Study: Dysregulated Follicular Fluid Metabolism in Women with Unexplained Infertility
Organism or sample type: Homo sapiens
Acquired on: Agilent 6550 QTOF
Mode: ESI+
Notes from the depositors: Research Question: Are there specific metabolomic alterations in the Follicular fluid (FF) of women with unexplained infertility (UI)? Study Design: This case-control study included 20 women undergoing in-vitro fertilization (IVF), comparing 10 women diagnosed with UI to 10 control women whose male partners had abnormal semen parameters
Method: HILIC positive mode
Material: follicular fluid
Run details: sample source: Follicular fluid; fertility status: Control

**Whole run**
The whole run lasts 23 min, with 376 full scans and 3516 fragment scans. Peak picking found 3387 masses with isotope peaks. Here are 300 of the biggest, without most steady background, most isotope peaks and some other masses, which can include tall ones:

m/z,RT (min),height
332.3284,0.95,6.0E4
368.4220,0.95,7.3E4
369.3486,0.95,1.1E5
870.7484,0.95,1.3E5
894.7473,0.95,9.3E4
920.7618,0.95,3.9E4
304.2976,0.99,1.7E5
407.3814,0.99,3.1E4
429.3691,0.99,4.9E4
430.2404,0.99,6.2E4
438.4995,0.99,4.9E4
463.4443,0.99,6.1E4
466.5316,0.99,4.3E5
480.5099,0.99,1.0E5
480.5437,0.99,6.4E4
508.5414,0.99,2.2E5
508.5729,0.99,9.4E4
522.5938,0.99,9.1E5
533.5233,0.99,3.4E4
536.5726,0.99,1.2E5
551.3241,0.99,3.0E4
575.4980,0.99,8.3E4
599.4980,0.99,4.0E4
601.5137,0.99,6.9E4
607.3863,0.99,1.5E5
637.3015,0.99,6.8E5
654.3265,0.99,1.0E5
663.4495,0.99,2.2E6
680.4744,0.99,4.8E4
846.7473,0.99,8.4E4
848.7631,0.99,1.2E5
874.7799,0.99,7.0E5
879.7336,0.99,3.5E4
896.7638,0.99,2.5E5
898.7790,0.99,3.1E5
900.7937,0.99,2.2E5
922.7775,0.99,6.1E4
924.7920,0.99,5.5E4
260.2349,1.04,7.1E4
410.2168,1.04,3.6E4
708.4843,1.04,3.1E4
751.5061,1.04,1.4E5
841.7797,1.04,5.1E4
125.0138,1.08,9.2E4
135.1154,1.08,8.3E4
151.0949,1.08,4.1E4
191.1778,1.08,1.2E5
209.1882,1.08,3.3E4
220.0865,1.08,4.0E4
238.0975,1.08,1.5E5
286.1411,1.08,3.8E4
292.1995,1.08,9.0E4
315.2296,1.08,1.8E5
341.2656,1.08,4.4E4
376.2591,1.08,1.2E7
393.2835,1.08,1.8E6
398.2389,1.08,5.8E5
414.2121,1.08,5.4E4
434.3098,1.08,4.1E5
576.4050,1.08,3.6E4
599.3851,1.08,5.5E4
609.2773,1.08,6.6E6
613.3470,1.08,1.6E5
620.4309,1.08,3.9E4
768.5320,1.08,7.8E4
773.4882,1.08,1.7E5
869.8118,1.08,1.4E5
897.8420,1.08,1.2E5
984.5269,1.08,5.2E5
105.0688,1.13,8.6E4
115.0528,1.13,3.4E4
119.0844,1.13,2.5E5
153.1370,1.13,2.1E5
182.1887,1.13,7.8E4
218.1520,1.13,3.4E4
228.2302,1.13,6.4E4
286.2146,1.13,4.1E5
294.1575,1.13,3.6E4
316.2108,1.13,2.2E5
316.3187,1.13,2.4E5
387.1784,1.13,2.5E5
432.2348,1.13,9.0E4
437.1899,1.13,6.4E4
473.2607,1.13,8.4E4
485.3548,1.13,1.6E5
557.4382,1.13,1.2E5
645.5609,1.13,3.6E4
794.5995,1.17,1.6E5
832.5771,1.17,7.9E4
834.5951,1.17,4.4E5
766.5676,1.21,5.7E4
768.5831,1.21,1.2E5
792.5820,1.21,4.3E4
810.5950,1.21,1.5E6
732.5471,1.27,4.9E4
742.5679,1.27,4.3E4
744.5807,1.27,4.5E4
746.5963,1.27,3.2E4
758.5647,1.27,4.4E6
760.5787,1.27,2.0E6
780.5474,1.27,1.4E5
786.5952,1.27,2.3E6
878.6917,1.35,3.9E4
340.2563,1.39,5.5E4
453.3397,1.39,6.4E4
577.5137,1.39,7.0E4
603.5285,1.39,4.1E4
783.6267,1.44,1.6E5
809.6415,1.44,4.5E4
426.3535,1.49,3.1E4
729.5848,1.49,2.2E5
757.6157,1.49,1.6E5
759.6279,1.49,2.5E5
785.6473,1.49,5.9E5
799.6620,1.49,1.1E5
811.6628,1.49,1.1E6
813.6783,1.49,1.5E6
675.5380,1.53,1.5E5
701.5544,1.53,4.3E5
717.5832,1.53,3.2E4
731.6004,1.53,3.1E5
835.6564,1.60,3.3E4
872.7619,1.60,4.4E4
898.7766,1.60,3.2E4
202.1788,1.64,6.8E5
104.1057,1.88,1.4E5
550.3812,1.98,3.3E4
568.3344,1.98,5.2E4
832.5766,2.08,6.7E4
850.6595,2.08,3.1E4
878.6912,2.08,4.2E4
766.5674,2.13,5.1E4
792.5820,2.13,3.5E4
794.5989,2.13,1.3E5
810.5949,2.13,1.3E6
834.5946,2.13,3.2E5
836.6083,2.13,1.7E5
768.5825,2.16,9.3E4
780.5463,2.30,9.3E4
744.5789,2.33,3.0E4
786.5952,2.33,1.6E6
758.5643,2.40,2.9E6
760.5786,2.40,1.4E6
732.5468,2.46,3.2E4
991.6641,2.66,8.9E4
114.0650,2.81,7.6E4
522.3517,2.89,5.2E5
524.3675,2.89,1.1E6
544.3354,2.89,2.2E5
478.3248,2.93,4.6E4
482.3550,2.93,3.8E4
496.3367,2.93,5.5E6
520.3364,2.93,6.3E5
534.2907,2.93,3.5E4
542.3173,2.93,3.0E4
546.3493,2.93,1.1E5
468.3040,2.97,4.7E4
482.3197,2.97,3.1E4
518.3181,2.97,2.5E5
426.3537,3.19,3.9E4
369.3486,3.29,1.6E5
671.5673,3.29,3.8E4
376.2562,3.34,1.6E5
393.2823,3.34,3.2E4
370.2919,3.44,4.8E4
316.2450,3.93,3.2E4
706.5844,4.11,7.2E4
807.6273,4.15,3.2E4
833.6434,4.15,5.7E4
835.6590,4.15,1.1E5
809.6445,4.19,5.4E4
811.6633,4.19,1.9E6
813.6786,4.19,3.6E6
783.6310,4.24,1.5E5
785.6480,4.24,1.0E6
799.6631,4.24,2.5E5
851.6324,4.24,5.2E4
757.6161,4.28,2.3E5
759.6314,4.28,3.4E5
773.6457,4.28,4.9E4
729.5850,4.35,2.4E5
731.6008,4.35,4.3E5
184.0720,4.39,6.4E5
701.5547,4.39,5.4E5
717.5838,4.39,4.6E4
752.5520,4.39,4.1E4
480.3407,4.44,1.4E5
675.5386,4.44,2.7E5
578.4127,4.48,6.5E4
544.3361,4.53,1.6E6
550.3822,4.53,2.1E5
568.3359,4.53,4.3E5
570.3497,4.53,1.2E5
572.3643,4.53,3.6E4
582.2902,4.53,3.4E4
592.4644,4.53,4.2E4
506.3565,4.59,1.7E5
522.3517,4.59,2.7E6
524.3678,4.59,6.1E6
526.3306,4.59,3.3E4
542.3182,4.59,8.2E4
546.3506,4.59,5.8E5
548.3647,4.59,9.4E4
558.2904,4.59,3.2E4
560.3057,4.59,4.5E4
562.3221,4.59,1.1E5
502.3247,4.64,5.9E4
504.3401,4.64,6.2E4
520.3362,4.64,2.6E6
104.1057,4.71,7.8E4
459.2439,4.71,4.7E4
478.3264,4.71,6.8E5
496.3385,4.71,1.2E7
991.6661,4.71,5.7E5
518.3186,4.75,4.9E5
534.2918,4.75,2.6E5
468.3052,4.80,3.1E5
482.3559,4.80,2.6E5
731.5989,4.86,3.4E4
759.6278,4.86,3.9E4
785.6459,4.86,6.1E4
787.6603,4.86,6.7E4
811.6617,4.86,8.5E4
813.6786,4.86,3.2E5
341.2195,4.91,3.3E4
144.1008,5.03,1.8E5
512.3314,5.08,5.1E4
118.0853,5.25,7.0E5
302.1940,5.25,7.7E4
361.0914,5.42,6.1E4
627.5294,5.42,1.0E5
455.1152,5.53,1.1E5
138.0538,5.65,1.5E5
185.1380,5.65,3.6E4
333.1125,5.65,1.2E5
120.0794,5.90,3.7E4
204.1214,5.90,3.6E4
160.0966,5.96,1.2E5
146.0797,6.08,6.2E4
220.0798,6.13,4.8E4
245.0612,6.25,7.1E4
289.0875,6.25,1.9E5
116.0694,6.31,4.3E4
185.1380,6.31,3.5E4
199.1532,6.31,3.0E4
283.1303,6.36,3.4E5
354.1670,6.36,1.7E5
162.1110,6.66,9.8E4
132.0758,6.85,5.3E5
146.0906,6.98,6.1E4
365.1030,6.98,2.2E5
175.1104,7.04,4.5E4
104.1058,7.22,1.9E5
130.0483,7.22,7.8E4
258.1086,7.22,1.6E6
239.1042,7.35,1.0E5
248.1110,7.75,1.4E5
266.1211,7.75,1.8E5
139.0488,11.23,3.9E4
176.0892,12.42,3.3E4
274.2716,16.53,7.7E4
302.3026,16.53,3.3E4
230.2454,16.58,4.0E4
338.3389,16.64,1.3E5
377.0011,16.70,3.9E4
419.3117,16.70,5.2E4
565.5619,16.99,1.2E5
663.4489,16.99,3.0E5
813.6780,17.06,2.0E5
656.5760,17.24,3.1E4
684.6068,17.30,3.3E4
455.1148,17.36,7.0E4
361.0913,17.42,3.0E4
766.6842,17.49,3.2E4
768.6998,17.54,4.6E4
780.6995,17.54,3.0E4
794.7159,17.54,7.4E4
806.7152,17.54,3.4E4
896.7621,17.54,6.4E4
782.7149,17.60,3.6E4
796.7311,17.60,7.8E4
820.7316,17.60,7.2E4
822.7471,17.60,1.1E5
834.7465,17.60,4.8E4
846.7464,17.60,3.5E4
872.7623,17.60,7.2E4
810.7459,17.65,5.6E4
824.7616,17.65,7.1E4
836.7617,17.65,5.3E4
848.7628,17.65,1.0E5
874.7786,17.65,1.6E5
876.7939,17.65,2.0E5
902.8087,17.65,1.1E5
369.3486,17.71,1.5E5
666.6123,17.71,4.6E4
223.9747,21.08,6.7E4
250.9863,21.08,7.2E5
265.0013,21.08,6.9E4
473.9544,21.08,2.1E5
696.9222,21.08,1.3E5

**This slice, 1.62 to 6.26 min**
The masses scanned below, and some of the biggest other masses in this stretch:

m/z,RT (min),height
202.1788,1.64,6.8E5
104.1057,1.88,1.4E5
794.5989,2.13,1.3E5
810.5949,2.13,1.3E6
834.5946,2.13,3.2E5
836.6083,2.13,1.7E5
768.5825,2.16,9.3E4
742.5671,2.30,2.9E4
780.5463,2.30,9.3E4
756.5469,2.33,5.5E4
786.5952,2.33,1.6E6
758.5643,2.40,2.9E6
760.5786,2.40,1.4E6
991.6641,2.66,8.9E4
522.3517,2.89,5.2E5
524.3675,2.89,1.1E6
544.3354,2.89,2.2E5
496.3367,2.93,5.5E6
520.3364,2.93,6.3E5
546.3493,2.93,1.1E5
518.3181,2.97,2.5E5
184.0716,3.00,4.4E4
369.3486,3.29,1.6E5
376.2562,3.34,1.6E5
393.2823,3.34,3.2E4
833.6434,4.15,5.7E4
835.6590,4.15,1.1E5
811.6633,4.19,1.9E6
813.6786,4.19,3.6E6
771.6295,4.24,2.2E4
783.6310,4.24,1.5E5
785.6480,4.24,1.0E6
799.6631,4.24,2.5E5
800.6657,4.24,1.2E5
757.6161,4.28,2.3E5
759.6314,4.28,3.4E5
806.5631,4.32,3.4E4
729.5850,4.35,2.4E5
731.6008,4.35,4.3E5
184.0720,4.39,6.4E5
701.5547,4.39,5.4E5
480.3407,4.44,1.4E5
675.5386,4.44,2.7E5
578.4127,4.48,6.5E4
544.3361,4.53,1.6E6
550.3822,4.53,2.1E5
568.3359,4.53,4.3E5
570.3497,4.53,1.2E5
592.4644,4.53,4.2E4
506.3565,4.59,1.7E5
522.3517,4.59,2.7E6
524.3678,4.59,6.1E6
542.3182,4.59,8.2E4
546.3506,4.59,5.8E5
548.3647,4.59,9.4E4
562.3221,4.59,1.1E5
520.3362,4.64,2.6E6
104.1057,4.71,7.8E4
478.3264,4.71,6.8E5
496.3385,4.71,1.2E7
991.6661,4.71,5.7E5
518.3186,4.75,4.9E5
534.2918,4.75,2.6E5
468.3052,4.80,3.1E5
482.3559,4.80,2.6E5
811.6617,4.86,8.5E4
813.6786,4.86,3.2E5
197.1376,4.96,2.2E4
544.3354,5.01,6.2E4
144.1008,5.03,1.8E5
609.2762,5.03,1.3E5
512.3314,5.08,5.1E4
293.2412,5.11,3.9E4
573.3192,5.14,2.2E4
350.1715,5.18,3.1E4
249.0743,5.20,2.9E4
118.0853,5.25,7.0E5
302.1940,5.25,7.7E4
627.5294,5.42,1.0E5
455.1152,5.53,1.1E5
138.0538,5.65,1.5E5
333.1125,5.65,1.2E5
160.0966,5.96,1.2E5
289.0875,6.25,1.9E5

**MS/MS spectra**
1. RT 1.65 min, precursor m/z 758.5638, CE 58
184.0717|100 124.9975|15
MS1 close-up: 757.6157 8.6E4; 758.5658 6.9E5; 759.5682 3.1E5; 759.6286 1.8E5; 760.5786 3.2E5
Probably PC 34:2, C42H80NO8P, as [M+H]+. (p = 0.81).
Assigned peaks: m/z 184.0717 C5H15NO4P+

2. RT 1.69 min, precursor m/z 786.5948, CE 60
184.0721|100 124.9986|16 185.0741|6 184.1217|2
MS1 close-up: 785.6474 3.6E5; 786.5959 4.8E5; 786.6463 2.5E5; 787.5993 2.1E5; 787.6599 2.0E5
Fragments are those of a phosphatidylcholine. Mass fits PC 36:2, C44H84NO8P, as [M+H]+.
Assigned peaks: m/z 124.9986 C2H6O4P+; m/z 184.0721 C5H15NO4P+

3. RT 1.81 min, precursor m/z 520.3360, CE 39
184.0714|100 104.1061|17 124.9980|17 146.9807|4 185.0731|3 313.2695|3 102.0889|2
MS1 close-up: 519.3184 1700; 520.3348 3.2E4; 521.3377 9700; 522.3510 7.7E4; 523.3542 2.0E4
Likely formula C26H50NO7P ([M+H]+, ion C26H51NO7P+). (p = 0.96).
Assigned peaks: m/z 104.1061 C5H14NO+; m/z 124.9980 C2H6O4P+; m/z 184.0714 C5H15NO4P+

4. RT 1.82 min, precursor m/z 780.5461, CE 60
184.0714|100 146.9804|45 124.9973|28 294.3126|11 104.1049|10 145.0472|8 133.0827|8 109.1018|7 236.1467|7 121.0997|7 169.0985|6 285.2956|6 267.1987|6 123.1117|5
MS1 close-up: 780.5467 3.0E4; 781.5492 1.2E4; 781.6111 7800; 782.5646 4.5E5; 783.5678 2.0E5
Probably PC 36:5, C44H78NO8P, as [M+H]+. This scan alone may not settle the call. (p = 0.79).
Assigned peaks: m/z 121.0997 C9H13+; m/z 145.0472 C6H9O4+; m/z 184.0714 C5H15NO4P+; m/z 236.1467 C10H22NO5+; m/z 294.3126 C20H40N+

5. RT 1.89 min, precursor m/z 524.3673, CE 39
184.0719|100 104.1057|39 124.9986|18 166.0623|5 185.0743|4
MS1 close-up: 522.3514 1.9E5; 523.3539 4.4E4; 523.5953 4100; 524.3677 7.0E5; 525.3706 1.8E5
Fragments are those of a lysophosphatidylcholine. Mass fits LPC 18:0, C26H54NO7P, as [M+H]+. The spectrum gives chain length, not branching or attachment site.
Assigned peaks: m/z 104.1057 C5H14NO+; m/z 124.9986 C2H6O4P+; m/z 184.0719 C5H15NO4P+

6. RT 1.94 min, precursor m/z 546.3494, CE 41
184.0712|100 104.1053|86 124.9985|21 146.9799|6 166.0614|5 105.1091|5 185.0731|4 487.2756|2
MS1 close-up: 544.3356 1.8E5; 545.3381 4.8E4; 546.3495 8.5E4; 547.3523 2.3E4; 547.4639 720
Comes out with scan 5, and together they fit one molecule, C26H54NO7P, as [M+H]+ there and [M+Na]+ here. So this ion is probably C26H54NNaO7P+.
Assigned peaks: m/z 104.1053 C5H14NO+; m/z 146.9799 C2H5NaO4P+

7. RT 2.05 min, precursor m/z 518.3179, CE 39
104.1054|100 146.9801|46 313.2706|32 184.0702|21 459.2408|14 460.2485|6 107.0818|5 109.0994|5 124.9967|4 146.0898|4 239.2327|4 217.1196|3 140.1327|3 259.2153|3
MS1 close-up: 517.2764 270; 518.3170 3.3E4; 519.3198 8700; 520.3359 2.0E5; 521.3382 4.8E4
Lipid LPC 16:0 (C24H50NO7P, [M+Na]+); chains and positions are not fixed. (p = 0.92).
Assigned peaks: m/z 104.1054 C5H14NO+; m/z 109.0994 C8H13+; m/z 146.9801 C2H5NaO4P+; m/z 313.2706 C19H37O3+

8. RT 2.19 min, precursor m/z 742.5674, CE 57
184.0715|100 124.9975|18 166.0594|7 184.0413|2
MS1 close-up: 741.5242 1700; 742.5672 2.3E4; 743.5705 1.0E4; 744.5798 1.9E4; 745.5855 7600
Level 3: PC O-34:3 | C42H80NO7P | [M+H]+.
Assigned peaks: m/z 184.0715 C5H15NO4P+

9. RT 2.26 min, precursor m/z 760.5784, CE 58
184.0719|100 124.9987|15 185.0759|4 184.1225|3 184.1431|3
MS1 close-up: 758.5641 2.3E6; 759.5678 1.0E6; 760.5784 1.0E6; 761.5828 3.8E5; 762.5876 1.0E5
phosphatidylcholine; PC 34:1; C42H82NO8P; [M+H]+. Sum composition; the individual chains are not resolved.
Assigned peaks: m/z 124.9987 C2H6O4P+; m/z 184.0719 C5H15NO4P+

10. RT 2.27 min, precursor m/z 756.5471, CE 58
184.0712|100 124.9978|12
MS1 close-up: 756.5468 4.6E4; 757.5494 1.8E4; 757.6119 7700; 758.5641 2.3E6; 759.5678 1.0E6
Level 3: PC 34:3 | C42H78NO8P | [M+H]+. Only the total of carbons and double bonds is known.
Assigned peaks: m/z 124.9978 C2H6O4P+; m/z 184.0712 C5H15NO4P+

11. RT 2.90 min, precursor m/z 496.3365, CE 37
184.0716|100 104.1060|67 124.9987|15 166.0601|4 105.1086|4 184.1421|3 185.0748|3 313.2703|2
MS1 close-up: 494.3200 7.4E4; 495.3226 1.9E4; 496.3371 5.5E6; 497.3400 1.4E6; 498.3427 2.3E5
This mass peaks at the same time as that of scan 7, and the two masses fit one molecule, C24H50NO7P, as [M+Na]+ there and [M+H]+ here. lysophosphatidylcholine; LPC 16:0; C24H50NO7P; [M+H]+.
Assigned peaks: m/z 104.1060 C5H14NO+; m/z 124.9987 C2H6O4P+; m/z 184.0716 C5H15NO4P+

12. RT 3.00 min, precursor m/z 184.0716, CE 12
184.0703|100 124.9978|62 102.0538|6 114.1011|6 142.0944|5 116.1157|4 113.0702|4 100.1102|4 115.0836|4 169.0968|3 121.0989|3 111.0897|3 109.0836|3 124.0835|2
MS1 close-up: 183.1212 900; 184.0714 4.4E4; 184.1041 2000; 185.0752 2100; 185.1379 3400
The ion is C5H15NO4P+. This scan alone may not settle the call. (p = 0.98).
Assigned peaks: m/z 124.9978 C2H6O4P+ loss of C3H9N; m/z 184.0703 C5H15NO4P+ precursor

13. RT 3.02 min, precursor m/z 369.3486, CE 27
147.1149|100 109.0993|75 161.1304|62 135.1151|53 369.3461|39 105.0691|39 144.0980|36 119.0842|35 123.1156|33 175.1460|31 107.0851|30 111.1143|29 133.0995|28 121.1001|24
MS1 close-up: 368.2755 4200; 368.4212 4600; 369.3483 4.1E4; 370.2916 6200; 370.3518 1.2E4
Likely formula C27H46O ([M+H-H2O]+, ion C27H45+). (p = 0.70).
Assigned peaks: m/z 105.0691 C8H9+; m/z 107.0851 C8H11+; m/z 109.0993 C8H13+; m/z 119.0842 C9H11+; m/z 121.1001 C9H13+; m/z 123.1156 C9H15+; m/z 133.0995 C10H13+; m/z 135.1151 C10H15+; m/z 147.1149 C11H15+; m/z 161.1304 C12H17+; m/z 175.1460 C13H19+; m/z 369.3461 C27H45+ precursor
Structure candidates, most likely first: Cholesta-3,5-diene, CC(C)CCCC(C)C1CCC2C3CC=C4C=CCCC4(C)C3CCC12C as [M+H]+ (0.12); Cholesterol, CC(C)CCCC(C)C1CCC2C3CC=C4CC(O)CCC4(C)C3CCC12C as [M+H-H2O]+ (0.07); CC(C)CCCC(C)C1CC2C3CC=C4CC(O)CCC4(C)C3CCC2(C)C1 as [M+H-H2O]+ (0.04); not listed (0.77)

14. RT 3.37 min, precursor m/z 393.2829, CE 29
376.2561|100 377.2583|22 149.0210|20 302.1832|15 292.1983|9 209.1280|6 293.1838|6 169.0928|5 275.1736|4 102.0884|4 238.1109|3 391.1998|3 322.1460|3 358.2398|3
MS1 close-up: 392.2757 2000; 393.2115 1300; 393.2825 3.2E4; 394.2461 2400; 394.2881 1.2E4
Tentatively CC(C)(C)C(=O)Nc1cc(NC(=O)C(C)(C)C)cc(NC(=O)C(C)(C)C)c1 or a related isomer (C21H33N3O3, [M+NH4]+). (p = 0.51). Likely class: Benzene and substituted derivatives.
Assigned peaks: m/z 149.0210 C8H5O3+; m/z 292.1983 C16H26N3O2+; m/z 293.1838 C16H25N2O3+; m/z 376.2561 C21H34N3O3+ loss of NH3
Structure candidates for C21H33N3O3 [M+NH4]+, most likely first: CC(C)(C)C(=O)Nc1cc(NC(=O)C(C)(C)C)cc(NC(=O)C(C)(C)C)c1 (0.37); N-[3,5-bis(2-methylbutanoylamino)phenyl]-2-methylbutanamide, CCC(C)C(=O)Nc1cc(NC(=O)C(C)CC)cc(NC(=O)C(C)CC)c1 (0.05); not listed (0.58)

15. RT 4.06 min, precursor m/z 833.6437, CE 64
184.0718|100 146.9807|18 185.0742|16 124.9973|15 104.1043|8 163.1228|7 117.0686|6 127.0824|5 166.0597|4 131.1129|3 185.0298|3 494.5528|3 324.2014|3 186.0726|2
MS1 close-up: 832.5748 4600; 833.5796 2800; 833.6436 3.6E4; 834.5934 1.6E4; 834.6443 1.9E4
The ion is C47H91N2NaO6P+. Another ion of the same compound would help confirm this. (p = 0.97).
Assigned peaks: m/z 117.0686 C9H9+; m/z 124.9973 C4HN2O3+; m/z 127.0824 C4H12N2NaO+; m/z 146.9807 C2H5NaO4P+

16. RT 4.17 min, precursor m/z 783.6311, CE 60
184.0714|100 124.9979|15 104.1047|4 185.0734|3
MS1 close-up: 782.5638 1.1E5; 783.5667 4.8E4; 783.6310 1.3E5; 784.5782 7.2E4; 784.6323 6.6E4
Fragments are those of a sphingomyelin. Mass fits SM 40:3;O2, C45H87N2O6P, as [M+H]+.
Assigned peaks: m/z 184.0714 C5H15NO4P+

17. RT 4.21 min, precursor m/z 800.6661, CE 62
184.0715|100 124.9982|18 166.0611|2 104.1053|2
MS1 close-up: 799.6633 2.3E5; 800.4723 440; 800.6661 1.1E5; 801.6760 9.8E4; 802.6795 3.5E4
Lipid SM 41:2;O2 (C46H91N2O6P, [M+H]+); chains and positions are not fixed. The selected precursor is its M+1 isotope peak. (p = 0.90)

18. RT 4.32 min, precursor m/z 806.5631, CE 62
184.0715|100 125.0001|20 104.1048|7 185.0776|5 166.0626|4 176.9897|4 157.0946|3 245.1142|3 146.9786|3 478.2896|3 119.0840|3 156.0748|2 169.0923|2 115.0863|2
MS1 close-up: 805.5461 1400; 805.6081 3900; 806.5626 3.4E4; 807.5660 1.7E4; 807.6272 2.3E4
A weak lead: PC 38:6, C46H80NO8P, [M+H]+. The call may need more than this one scan. (p = 0.55).
Assigned peaks: m/z 166.0626 C12H8N+; m/z 184.0715 C5H15NO4P+

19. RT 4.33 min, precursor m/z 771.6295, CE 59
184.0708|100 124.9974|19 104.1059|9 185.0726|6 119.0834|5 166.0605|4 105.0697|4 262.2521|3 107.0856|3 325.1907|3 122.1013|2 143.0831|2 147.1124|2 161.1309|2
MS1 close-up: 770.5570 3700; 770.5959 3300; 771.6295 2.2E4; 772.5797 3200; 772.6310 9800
SM 39:2;O2, C44H87N2O6P, [M+H]+; sphingomyelin by its class-specific fragments.
Assigned peaks: m/z 104.1059 C5H14NO+; m/z 124.9974 C4HN2O3+; m/z 184.0708 C5H15NO4P+

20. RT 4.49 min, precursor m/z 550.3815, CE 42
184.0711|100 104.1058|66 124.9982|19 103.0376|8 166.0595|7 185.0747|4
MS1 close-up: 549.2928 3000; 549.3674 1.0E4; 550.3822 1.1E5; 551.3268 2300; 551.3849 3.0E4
Lipid: LPC 20:1 (C28H56NO7P, [M+H]+).
Assigned peaks: m/z 103.0376 C4H7O3+; m/z 104.1058 C5H14NO+; m/z 124.9982 C2H6O4P+; m/z 184.0711 C5H15NO4P+

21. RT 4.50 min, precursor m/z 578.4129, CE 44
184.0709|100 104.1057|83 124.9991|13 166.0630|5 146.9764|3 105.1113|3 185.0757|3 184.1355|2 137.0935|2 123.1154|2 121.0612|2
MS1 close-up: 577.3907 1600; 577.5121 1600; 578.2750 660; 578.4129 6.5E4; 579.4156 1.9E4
Lipid LPC 22:1 (C30H60NO7P, [M+H]+); chains and positions are not fixed. (p = 0.92).
Assigned peaks: m/z 104.1057 C5H14NO+; m/z 124.9991 C2H6O4P+; m/z 166.0630 C12H8N+; m/z 184.0709 C5H15NO4P+

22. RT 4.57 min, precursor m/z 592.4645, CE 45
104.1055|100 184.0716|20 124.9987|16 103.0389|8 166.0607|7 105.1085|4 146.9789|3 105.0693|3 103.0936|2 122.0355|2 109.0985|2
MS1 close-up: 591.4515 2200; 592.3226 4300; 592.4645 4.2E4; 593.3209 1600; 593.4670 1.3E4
Lipid LPC O-24:1 (C32H66NO6P, [M+H]+); chains and positions are not fixed. (p = 0.91).
Assigned peaks: m/z 103.0389 C4H7O3+; m/z 104.1055 C5H14NO+; m/z 124.9987 C2H6O4P+; m/z 166.0607 C5H13NO3P+; m/z 184.0716 C5H15NO4P+

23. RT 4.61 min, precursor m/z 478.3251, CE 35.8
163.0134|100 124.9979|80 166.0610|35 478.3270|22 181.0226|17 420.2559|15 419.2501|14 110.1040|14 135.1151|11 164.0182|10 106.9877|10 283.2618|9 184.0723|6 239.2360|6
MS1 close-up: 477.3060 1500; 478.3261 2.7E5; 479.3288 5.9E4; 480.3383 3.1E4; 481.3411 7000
The ion is C24H49NO6P+. (p = 0.97). Likely class: Glycerophospholipids.
Assigned peaks: m/z 106.9877 C2H4O3P+; m/z 124.9979 C2H6O4P+; m/z 135.1151 C10H15+; m/z 163.0134 C5H8O4P+; m/z 166.0610 C5H13NO3P+; m/z 184.0723 C5H15NO4P+; m/z 478.3270 C24H49NO6P+ precursor

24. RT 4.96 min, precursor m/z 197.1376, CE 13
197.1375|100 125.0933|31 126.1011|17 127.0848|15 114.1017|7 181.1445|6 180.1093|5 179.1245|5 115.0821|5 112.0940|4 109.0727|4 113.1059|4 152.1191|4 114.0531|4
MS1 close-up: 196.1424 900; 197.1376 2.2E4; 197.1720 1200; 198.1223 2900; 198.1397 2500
Low-mass fragments fit 126.1011 C6H12N3+, 114.1017 C5H12N3+, 113.1059 C6H13N2+.

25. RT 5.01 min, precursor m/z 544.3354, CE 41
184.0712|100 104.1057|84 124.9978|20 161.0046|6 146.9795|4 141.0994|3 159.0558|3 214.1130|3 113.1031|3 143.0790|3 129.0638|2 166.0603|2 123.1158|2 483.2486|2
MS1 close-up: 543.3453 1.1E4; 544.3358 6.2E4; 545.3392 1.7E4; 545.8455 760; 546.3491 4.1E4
A weak lead: LPC 20:4, C28H50NO7P, [M+H]+. This scan alone may not settle the call. (p = 0.68).
Assigned peaks: m/z 104.1057 C5H14NO+; m/z 124.9978 C2H6O4P+; m/z 184.0712 C5H15NO4P+

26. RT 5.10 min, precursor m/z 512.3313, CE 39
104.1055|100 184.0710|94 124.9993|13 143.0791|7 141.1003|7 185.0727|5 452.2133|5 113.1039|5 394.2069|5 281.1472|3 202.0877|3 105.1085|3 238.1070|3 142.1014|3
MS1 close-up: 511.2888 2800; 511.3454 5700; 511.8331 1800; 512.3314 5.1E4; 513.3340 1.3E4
A weak lead: LPC 16:0;O, C24H50NO8P, [M+H]+. (p = 0.94).
Assigned peaks: m/z 104.1055 C5H14NO+; m/z 124.9993 C2H6O4P+; m/z 184.0710 C5H15NO4P+

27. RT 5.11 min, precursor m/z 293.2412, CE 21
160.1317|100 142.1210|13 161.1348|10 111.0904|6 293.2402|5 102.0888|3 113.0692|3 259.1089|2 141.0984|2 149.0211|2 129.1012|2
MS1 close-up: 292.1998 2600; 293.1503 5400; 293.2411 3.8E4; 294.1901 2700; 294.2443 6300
Tentatively Edetol, CC(O)CN(CCN(CC(C)O)CC(C)O)CC(C)O (C14H32N2O4, [M+H]+). (p = 0.51).
Assigned peaks: m/z 111.0904 C6H11N2+; m/z 142.1210 C8H16NO+; m/z 160.1317 C8H18NO2+; m/z 293.2402 C14H33N2O4+ precursor
Structure candidates for C14H32N2O4 [M+H]+, most likely first: Edetol, CC(O)CN(CCN(CC(C)O)CC(C)O)CC(C)O (0.51); not listed (0.49)

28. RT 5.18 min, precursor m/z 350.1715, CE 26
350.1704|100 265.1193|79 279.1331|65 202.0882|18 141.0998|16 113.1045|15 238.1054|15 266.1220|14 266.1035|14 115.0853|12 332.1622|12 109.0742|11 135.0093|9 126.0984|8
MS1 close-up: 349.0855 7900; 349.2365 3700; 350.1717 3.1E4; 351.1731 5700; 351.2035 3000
Low-mass fragments fit 115.0853 C5H11N2O+.

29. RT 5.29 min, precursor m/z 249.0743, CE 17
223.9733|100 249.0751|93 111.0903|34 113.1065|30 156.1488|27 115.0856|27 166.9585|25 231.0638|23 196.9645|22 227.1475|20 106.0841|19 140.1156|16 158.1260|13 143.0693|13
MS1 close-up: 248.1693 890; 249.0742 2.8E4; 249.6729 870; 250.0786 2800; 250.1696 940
Losses from the precursor: H2O to 231.0638. Low-mass fragments fit 143.0693 C7H11O3+, 115.0856 C5H11N2O+, 113.1065 C6H13N2+, 111.0903 C6H11N2+.

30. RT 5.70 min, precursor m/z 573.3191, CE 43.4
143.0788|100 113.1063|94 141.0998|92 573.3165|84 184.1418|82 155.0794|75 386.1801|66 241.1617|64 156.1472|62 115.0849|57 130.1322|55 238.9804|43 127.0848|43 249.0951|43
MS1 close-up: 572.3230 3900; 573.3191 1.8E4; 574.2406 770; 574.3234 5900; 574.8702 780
Low-mass fragments fit 130.1322 C6H16N3+, 113.1063 C6H13N2+.

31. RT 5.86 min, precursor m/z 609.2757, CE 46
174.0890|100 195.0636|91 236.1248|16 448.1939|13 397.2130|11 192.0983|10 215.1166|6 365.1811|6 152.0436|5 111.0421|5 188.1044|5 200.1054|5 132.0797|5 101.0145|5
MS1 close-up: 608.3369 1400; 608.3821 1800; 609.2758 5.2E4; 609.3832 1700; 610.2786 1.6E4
[M+H]+ of C33H40N2O9: Reserpine, COC(=O)C1C2CC3c4[nH]c5cc(OC)ccc5c4CCN3CC2CC(OC(=O)c2cc(OC)c(OC)c(OC)c2)C1OC, or an isomer much like it. (p = 0.95).
Assigned peaks: m/z 111.0421 C6H7O2+; m/z 132.0797 C9H10N+; m/z 174.0890 C11H12NO+; m/z 188.1044 C12H14NO+; m/z 195.0636 C10H11O4+; m/z 200.1054 C13H14NO+; m/z 215.1166 C13H15N2O+; m/z 397.2130 C28H29O2+; m/z 448.1939 C26H28N2O5+•
Structure candidates for C33H40N2O9 [M+H]+, most likely first: Reserpine, COC(=O)C1C2CC3c4[nH]c5cc(OC)ccc5c4CCN3CC2CC(OC(=O)c2cc(OC)c(OC)c(OC)c2)C1OC (0.44); Methoserpidine, COC(=O)C1C2CC3c4[nH]c5ccc(OC)cc5c4CCN3CC2CC(OC(=O)c2cc(OC)c(OC)c(OC)c2)C1OC (0.09); not listed (0.47)

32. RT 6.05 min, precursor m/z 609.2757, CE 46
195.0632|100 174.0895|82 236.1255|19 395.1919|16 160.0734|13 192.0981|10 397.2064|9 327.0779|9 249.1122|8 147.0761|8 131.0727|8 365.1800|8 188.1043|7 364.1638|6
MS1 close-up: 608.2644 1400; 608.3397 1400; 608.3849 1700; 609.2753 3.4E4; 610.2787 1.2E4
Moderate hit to Reserpine, COC(=O)C1C2CC3c4[nH]c5cc(OC)ccc5c4CCN3CC2CC(OC(=O)c2cc(OC)c(OC)c(OC)c2)C1OC; C33H40N2O9 as [M+H]+. The formula is firmer than the structure.
Assigned peaks: m/z 160.0734 C10H10NO+; m/z 174.0895 C11H12NO+; m/z 188.1043 C12H14NO+; m/z 195.0632 C10H11O4+; m/z 236.1255 C13H18NO3+

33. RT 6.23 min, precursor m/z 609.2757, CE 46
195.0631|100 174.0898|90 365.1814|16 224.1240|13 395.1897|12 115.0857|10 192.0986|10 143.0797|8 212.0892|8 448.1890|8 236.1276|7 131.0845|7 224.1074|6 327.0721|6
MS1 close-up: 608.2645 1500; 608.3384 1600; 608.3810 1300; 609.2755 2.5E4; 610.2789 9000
[M+H]+ of C33H40N2O9: Reserpine, COC(=O)C1C2CC3c4[nH]c5cc(OC)ccc5c4CCN3CC2CC(OC(=O)c2cc(OC)c(OC)c(OC)c2)C1OC, or an isomer much like it. (p = 0.93). Likely class: Corynanthean-type alkaloids.
Assigned peaks: m/z 115.0857 C5H11N2O+; m/z 131.0845 C10H11+; m/z 143.0797 C6H11N2O2+; m/z 174.0898 C11H12NO+; m/z 195.0631 C10H11O4+; m/z 212.0892 C10H14NO4+; m/z 395.1897 C20H29NO7+•
Structure candidates for C33H40N2O9 [M+H]+, most likely first: Reserpine, COC(=O)C1C2CC3c4[nH]c5cc(OC)ccc5c4CCN3CC2CC(OC(=O)c2cc(OC)c(OC)c(OC)c2)C1OC (0.43); Methoserpidine, COC(=O)C1C2CC3c4[nH]c5ccc(OC)cc5c4CCN3CC2CC(OC(=O)c2cc(OC)c(OC)c(OC)c2)C1OC (0.09); not listed (0.48)

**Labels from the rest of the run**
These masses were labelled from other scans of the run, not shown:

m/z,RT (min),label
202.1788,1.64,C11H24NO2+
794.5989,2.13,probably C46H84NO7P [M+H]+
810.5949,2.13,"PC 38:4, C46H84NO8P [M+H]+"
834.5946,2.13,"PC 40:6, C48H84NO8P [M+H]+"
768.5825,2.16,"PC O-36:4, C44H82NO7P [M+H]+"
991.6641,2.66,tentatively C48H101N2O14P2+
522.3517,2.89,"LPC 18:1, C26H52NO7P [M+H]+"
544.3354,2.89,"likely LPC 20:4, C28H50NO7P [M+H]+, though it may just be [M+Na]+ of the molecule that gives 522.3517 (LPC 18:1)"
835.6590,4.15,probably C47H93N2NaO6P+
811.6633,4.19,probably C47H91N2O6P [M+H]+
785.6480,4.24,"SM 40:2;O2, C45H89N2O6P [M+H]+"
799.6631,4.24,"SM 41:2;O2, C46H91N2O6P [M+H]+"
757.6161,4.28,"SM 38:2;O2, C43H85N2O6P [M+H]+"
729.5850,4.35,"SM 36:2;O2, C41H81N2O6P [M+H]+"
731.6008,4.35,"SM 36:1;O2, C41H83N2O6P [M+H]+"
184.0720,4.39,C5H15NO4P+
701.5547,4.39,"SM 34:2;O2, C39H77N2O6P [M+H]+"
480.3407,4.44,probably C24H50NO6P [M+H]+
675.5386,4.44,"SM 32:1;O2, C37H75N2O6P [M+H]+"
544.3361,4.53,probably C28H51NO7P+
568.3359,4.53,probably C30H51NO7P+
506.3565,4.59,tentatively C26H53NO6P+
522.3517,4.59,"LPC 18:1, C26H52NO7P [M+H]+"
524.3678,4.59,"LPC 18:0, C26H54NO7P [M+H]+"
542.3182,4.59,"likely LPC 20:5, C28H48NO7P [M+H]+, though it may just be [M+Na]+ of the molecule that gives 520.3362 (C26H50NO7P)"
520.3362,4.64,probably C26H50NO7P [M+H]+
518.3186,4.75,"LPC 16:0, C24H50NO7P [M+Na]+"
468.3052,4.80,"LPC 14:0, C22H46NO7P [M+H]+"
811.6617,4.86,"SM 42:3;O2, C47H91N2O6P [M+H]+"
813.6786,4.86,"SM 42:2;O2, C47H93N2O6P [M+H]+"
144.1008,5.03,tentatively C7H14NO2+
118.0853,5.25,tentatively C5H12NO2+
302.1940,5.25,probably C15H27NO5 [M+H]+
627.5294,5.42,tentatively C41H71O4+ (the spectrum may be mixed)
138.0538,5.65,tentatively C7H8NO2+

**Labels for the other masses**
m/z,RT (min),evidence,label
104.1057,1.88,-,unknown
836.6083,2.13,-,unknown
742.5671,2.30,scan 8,"PC O-34:3, C42H80NO7P [M+H]+"
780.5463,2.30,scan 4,"likely PC 36:5, C44H78NO8P [M+H]+"
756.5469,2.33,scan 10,"PC 34:3, C42H78NO8P [M+H]+"
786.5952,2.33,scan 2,"PC 36:2, C44H84NO8P [M+H]+"
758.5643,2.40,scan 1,"likely PC 34:2, C42H80NO8P [M+H]+"
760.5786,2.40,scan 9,"PC 34:1, C42H82NO8P [M+H]+"
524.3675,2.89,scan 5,"LPC 18:0, C26H54NO7P [M+H]+"
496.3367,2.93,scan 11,"LPC 16:0, C24H50NO7P [M+H]+"
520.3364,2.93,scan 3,probably C26H50NO7P [M+H]+
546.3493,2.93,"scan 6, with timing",probably [M+Na]+ of the molecule that gives 524.3675 (LPC 18:0)
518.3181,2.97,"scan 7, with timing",probably [M+Na]+ of the molecule that gives 496.3367 (LPC 16:0)
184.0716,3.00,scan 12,probably C5H15NO4P+
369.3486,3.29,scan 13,probably C27H46O [M+H-H2O]+
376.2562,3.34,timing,"probably [M+H]+ of the molecule that gives 393.2823 (C21H33N3O3), usually a lab contaminant"
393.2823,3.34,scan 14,"tentatively CC(C)(C)C(=O)Nc1cc(NC(=O)C(C)(C)C)cc(NC(=O)C(C)(C)C)c1 or an isomer, C21H33N3O3 [M+NH4]+, usually a lab contaminant"
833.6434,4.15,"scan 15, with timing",probably [M+Na]+ of the molecule that gives 811.6633 (C47H91N2O6P)
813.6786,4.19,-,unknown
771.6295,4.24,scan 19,"SM 39:2;O2, C44H87N2O6P [M+H]+"
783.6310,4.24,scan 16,"SM 40:3;O2, C45H87N2O6P [M+H]+"
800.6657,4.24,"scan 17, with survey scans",probably an isotope peak of 799.6631
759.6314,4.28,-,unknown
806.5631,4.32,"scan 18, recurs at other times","tentatively PC 38:6, C46H80NO8P [M+H]+ (perhaps background, or a peak's tail)"
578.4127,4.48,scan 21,"LPC 22:1, C30H60NO7P [M+H]+"
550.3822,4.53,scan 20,"LPC 20:1, C28H56NO7P [M+H]+"
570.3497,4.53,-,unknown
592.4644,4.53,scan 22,"LPC O-24:1, C32H66NO6P [M+H]+"
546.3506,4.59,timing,probably [M+Na]+ of the molecule that gives 524.3678 (LPC 18:0)
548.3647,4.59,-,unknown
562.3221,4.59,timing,probably [M+K]+ of the molecule that gives 524.3678 (LPC 18:0)
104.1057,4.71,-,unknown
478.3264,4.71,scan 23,C24H49NO6P+
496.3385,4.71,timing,probably [M+H]+ of the molecule that gives 518.3186 (LPC 16:0)
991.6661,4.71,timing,probably [2M+H]+ of the molecule that gives 518.3186 (LPC 16:0)
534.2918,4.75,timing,probably [M+K]+ of the molecule that gives 518.3186 (LPC 16:0)
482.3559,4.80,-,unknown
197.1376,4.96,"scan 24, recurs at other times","unknown (perhaps background, or a peak's tail)"
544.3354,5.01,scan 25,"tentatively LPC 20:4, C28H50NO7P [M+H]+"
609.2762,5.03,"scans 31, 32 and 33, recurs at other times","Reserpine or an isomer, C33H40N2O9 [M+H]+, often an added standard (perhaps background, or a peak's tail)"
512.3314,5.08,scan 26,"tentatively LPC 16:0;O, C24H50NO8P [M+H]+"
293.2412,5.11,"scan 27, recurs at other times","tentatively Edetol, C14H32N2O4 [M+H]+, usually a lab contaminant (perhaps background, or a peak's tail)"
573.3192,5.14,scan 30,unknown
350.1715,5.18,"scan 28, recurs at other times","unknown (perhaps background, or a peak's tail)"
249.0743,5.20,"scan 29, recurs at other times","unknown (perhaps background, or a peak's tail)"
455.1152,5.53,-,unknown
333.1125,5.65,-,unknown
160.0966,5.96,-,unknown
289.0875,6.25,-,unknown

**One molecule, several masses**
- At 2.89 min, 2 masses probably come from one molecule, LPC 18:0 (C26H54NO7P): 524.3675 [M+H]+ and 546.3493 [M+Na]+.
- At 2.93 min, 2 masses probably come from one molecule, LPC 16:0 (C24H50NO7P): 496.3367 [M+H]+ and 518.3181 [M+Na]+.
- At 3.34 min, 2 masses probably come from one molecule, tentatively CC(C)(C)C(=O)Nc1cc(NC(=O)C(C)(C)C)cc(NC(=O)C(C)(C)C)c1 or an isomer (C21H33N3O3), usually a lab contaminant: 393.2823 [M+NH4]+ and 376.2562 [M+H]+.
- At 4.19 min, 2 masses probably come from one molecule, C47H91N2O6P: 811.6633 [M+H]+ and 833.6434 [M+Na]+.
- At 4.59 min, 3 masses probably come from one molecule, LPC 18:0 (C26H54NO7P): 524.3678 [M+H]+, 546.3506 [M+Na]+ and 562.3221 [M+K]+.
- At 4.75 min, 4 masses probably come from one molecule, LPC 16:0 (C24H50NO7P): 518.3186 [M+Na]+, 496.3385 [M+H]+, 534.2918 [M+K]+ and 991.6661 [2M+H]+.